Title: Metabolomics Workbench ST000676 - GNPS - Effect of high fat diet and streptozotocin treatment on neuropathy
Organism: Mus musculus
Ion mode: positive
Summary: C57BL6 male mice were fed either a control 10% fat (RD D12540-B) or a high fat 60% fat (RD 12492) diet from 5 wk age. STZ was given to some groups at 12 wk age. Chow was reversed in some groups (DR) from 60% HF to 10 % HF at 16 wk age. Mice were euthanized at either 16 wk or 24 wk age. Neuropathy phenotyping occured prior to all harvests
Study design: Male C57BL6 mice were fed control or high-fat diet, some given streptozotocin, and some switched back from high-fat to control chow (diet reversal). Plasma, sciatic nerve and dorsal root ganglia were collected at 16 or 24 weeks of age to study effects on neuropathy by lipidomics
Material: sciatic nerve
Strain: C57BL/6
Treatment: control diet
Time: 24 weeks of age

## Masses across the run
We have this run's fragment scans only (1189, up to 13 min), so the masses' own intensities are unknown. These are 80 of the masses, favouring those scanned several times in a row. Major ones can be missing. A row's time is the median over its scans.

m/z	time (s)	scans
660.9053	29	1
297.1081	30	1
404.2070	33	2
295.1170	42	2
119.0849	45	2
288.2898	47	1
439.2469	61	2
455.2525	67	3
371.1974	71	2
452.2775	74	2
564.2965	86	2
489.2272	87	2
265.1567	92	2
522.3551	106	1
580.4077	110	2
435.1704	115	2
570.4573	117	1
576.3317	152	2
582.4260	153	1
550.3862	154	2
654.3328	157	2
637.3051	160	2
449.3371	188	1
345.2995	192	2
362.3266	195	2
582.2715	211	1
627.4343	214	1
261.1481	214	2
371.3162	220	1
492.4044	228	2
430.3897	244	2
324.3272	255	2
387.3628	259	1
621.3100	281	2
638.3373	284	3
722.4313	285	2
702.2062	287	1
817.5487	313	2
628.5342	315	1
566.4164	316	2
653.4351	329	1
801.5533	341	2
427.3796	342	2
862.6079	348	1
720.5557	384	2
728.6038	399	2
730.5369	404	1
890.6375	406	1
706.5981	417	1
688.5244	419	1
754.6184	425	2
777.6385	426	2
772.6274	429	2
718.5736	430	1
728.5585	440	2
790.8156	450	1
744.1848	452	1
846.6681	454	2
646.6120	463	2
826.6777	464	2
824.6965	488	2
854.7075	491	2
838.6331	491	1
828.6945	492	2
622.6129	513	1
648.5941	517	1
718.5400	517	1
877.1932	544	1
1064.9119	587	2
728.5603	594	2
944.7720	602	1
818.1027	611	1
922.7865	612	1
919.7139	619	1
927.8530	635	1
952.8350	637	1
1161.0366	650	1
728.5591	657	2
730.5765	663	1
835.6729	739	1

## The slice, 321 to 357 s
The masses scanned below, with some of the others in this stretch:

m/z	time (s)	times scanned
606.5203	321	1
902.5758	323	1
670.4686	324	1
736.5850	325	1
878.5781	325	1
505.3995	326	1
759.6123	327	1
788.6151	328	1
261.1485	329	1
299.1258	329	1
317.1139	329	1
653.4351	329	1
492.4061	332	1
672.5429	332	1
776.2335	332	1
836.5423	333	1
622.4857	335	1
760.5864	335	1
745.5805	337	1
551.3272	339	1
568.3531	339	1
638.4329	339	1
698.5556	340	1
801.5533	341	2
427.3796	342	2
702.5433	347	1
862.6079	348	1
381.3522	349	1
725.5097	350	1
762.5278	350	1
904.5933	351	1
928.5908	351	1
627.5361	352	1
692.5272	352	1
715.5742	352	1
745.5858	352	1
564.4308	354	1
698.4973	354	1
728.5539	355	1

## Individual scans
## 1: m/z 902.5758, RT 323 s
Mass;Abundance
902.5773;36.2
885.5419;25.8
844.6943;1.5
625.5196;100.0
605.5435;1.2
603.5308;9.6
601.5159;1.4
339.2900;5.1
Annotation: [M+NH4]+ of PI 38:5, C47H81O13P (rule-based lipid annotation).
Annotated peaks: 339.2900 C21H39O3+; 603.5308 C39H71O4+; 625.5196 C41H69O4+; 885.5419 C47H82O13P+; 902.5773 C47H85NO13P+ (precursor)

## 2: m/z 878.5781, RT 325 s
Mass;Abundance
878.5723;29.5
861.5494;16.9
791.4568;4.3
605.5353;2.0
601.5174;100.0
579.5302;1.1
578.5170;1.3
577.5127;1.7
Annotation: PI 36:3, C45H81O13P, [M+NH4]+; phosphatidylinositol by its class-specific fragments.
Annotated peaks: 601.5174 C39H69O4+; 861.5494 C45H82O13P+; 878.5723 C45H85NO13P+ (precursor)

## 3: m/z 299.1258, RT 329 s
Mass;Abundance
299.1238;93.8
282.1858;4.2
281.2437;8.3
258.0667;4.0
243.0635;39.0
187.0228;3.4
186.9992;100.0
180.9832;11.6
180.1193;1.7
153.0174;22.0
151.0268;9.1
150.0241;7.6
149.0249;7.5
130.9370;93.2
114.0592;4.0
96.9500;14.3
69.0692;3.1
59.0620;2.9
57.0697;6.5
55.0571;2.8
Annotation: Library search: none. No formula scored well. Precursor loses C4H8 to 243.0635. Fragments with one fitting formula: 57.0697 C4H9+.

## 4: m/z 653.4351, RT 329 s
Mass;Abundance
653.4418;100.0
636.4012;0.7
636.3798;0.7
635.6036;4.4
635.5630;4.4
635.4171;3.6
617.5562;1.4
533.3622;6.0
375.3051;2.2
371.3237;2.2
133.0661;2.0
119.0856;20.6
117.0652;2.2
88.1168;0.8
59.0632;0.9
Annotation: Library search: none. No formula scored well. Fragments with one fitting formula: 119.0856 C9H11+, 117.0652 C4H9N2O2+.

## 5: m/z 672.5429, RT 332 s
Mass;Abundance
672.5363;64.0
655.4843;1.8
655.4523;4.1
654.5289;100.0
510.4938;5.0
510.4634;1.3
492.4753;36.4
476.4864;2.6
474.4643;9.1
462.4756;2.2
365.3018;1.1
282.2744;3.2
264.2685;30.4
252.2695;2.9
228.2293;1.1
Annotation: HexCer 18:1;O2/14:0, C38H73NO8, [M+H]+; hexosylceramide by its class-specific fragments. Double-bond positions are not determined.
Annotated peaks: 264.2685 C18H34N+; 474.4643 C32H60NO+; 492.4753 C32H62NO2+; 654.5289 C38H72NO7+; 672.5363 C38H74NO8+ (precursor)

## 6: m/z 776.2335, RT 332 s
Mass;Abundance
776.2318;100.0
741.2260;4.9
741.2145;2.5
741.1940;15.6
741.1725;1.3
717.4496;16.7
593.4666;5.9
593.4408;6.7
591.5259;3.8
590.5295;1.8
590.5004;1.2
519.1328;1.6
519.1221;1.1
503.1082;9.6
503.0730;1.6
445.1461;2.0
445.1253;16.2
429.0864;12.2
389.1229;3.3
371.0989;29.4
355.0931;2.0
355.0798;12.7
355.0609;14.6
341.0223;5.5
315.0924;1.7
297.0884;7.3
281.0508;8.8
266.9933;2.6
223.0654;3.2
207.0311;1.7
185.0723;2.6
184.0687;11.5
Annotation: Reads as siloxane background ion. A better scan would help confirm this.

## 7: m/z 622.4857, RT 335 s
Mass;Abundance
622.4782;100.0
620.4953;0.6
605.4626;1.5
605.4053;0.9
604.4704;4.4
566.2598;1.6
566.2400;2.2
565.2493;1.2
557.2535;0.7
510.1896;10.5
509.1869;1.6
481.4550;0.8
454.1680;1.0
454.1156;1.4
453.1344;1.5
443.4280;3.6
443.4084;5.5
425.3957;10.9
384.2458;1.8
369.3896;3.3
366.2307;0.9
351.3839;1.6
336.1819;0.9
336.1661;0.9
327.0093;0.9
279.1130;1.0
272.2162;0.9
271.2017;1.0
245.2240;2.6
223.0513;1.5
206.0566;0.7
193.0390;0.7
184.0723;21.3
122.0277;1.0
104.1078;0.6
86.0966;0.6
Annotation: Ion C33H69NO7P+, likely [M+H]+ of C33H68NO7P; structure open. A better scan would help confirm this.
Annotated peaks: 184.0723 C5H15NO4P+; 223.0513 C11H12O3P+; 279.1130 C15H20O3P+; 425.3957 C27H53O3+; 443.4084 C27H55O4+; 604.4704 C33H67NO6P+; 622.4782 C33H69NO7P+ (precursor)

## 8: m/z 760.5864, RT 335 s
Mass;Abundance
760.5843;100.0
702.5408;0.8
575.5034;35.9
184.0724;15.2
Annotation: Ion C42H83NO8P+, likely [M+H]+ of C42H82NO8P; structure open. Class: Glycerophospholipids.
Annotated peaks: 184.0724 C5H15NO4P+; 575.5034 C37H67O4+; 760.5843 C42H83NO8P+ (precursor)

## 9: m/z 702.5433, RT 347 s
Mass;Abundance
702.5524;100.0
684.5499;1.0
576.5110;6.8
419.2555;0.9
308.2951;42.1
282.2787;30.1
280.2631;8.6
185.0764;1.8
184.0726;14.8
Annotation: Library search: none. Tentative formulas, best first: C39H77NO7P+, score 0.82. If right, neutral C39H76NO7P, [M+H]+. If C39H77NO7P+: fragments: 576.5110 C33H71NO4P+, 308.2951 C20H38NO+, 282.2787 C18H36NO+, 280.2631 C18H34NO+, 184.0726 C5H15NO4P+.

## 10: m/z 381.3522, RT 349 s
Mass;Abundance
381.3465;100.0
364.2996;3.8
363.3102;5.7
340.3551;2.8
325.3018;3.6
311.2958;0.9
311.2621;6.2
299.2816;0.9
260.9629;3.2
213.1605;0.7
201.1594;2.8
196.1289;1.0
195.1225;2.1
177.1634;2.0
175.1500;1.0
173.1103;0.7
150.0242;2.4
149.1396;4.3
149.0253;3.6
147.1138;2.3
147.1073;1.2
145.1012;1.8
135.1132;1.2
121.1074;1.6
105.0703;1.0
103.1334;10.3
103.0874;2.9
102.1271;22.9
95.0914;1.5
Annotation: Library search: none. No formula scored well. Fragments with one fitting formula: 149.1396 C5H17N4O+, 145.1012 C11H13+, 103.0874 C4H11N2O+, 102.1271 C6H16N+.

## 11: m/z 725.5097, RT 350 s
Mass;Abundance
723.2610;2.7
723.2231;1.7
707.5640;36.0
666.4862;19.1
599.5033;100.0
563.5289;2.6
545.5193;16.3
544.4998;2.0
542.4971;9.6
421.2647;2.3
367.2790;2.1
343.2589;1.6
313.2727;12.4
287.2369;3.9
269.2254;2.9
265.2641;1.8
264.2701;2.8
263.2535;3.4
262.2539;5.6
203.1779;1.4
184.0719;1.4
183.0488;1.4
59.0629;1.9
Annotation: Ion C41H74O8P+, likely [M+H]+ of C41H73O8P; structure open.
Structure candidates for C41H73O8P [M+H]+, most likely first: CCCCCC=CCC=CCC=CCC=CCCCC(=O)OC(COC(=O)CCCCCCCCCCCCCCC)COP(=O)(O)OCC (0.45); CCCCCC=CCC=CCCCCCCCC(=O)OCC(COP(=O)(O)OCC)OC(=O)CCCCCCCC=CCC=CCCCCC (0.09); CCCCC=CCCCCCCCC(=O)OCC(COP(=O)(O)OCC)OC(=O)CCCCCCCCC=CCC=CCC=CCCCCC (0.03); CCCCC=CCC=CCCCCCCCC(=O)OCC(COP(=O)(O)OCC)OC(=O)CCCCCCCC=CCC=CCCCCCC (0.03); not listed (0.40)
Annotated peaks: 313.2727 C19H37O3+; 599.5033 C39H67O4+

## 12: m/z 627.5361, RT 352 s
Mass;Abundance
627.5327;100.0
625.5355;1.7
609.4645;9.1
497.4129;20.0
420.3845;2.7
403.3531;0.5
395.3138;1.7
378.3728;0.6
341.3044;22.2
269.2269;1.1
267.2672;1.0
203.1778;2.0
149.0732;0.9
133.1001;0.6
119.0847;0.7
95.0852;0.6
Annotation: Tentative composition C41H71O4+. This spectrum alone may not be enough to confirm it.

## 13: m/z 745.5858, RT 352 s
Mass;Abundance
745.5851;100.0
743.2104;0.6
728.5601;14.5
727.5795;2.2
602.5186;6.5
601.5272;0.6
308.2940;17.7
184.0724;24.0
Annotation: A weak lead: SM 36:2;O3, C41H81N2O7P, [M+H]+. A better scan would help confirm this.
Annotated peaks: 184.0724 C5H15NO4P+; 308.2940 C20H38NO+; 728.5601 C41H79NO7P+; 745.5851 C41H82N2O7P+ (precursor)

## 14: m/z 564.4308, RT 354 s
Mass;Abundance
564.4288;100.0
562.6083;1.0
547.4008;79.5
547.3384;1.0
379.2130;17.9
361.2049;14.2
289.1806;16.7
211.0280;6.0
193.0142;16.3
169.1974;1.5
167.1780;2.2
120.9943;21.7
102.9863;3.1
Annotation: [M+NH4]+ of C30H58O6S; a weak lead is Propanoic acid, 3,3'-sulfonylbis-, didodecyl ester, CCCCCCCCCCCCOC(=O)CCS(=O)(=O)CCC(=O)OCCCCCCCCCCCC or something close to it.
Annotated peaks: 120.9943 C3H5O3S+; 379.2130 C18H35O6S+; 547.4008 C30H59O6S+; 564.4288 C30H62NO6S+ (precursor)

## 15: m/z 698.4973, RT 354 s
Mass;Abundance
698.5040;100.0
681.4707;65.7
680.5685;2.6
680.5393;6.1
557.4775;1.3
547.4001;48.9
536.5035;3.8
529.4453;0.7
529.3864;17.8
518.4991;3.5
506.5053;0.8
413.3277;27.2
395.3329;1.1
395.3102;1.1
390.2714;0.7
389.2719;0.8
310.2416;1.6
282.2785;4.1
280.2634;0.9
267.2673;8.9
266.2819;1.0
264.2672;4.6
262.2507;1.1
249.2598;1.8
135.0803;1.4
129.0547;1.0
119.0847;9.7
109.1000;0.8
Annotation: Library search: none. Tentative formulas, best first: C37H68N3O9+, score 0.28; C40H69NNaO7+, score 0.17. Precursor loses NH3 to 681.4707. Fragments with one fitting formula: 119.0847 C9H11+.

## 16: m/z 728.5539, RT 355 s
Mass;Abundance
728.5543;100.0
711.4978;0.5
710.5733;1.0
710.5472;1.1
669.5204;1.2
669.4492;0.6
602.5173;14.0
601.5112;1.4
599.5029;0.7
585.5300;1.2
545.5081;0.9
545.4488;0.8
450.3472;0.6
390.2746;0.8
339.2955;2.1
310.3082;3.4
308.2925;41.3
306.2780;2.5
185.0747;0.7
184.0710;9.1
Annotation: Elutes with scan 13, and the two masses fit one molecule, C41H81N2O7P, as [M+H]+ there and [M+H-NH3]+ here. The ion is then C41H79NO7P+.
Annotated peaks: 306.2780 C20H36NO+; 308.2925 C20H38NO+; 310.3082 C20H40NO+; 728.5543 C41H79NO7P+ (precursor)

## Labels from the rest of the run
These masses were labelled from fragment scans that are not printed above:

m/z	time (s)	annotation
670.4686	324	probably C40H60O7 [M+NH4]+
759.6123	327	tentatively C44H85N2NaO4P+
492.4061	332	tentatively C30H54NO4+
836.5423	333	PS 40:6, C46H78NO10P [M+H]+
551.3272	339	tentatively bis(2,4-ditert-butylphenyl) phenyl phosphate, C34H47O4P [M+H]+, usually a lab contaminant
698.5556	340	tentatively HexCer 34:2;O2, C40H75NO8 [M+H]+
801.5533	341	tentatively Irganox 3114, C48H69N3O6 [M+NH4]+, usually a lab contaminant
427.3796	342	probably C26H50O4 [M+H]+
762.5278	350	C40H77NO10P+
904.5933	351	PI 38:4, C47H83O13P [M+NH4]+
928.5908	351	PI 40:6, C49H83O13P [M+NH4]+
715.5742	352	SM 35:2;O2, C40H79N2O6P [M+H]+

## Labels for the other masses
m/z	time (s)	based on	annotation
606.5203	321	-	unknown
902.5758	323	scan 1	PI 38:5, C47H81O13P [M+NH4]+
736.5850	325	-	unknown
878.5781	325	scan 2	PI 36:3, C45H81O13P [M+NH4]+
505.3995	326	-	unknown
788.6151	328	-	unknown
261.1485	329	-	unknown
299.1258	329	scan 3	unknown
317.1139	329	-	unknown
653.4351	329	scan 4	unknown
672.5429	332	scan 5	HexCer 18:1;O2/14:0, C38H73NO8 [M+H]+
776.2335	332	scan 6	probably a siloxane background ion
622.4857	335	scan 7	probably C33H68NO7P [M+H]+
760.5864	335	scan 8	probably C42H82NO8P [M+H]+
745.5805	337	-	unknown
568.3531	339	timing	probably [M+NH4]+ of the molecule that gives 551.3272 (tentatively bis(2,4-ditert-butylphenyl) phenyl phosphate), usually a lab contaminant
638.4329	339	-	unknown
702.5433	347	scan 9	unknown
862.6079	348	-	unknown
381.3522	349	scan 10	unknown
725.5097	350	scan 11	probably C41H73O8P [M+H]+
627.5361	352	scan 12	tentatively C41H71O4+
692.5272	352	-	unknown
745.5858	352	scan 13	tentatively SM 36:2;O3, C41H81N2O7P [M+H]+
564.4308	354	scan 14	tentatively Propanoic acid, 3,3'-sulfonylbis-, didodecyl ester or an isomer, C30H58O6S [M+NH4]+, usually a lab contaminant
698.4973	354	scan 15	unknown
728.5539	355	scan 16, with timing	probably [M+H-NH3]+ of the molecule that gives 745.5858 (tentatively SM 36:2;O3)

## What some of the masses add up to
- At 339 s, 2 masses probably come from one molecule, tentatively bis(2,4-ditert-butylphenyl) phenyl phosphate (C34H47O4P), usually a lab contaminant: 551.3272 [M+H]+ and 568.3531 [M+NH4]+.
- At 352 s, 2 masses probably come from one molecule, tentatively SM 36:2;O3 (C41H81N2O7P): 745.5858 [M+H]+ and 728.5539 [M+H-NH3]+.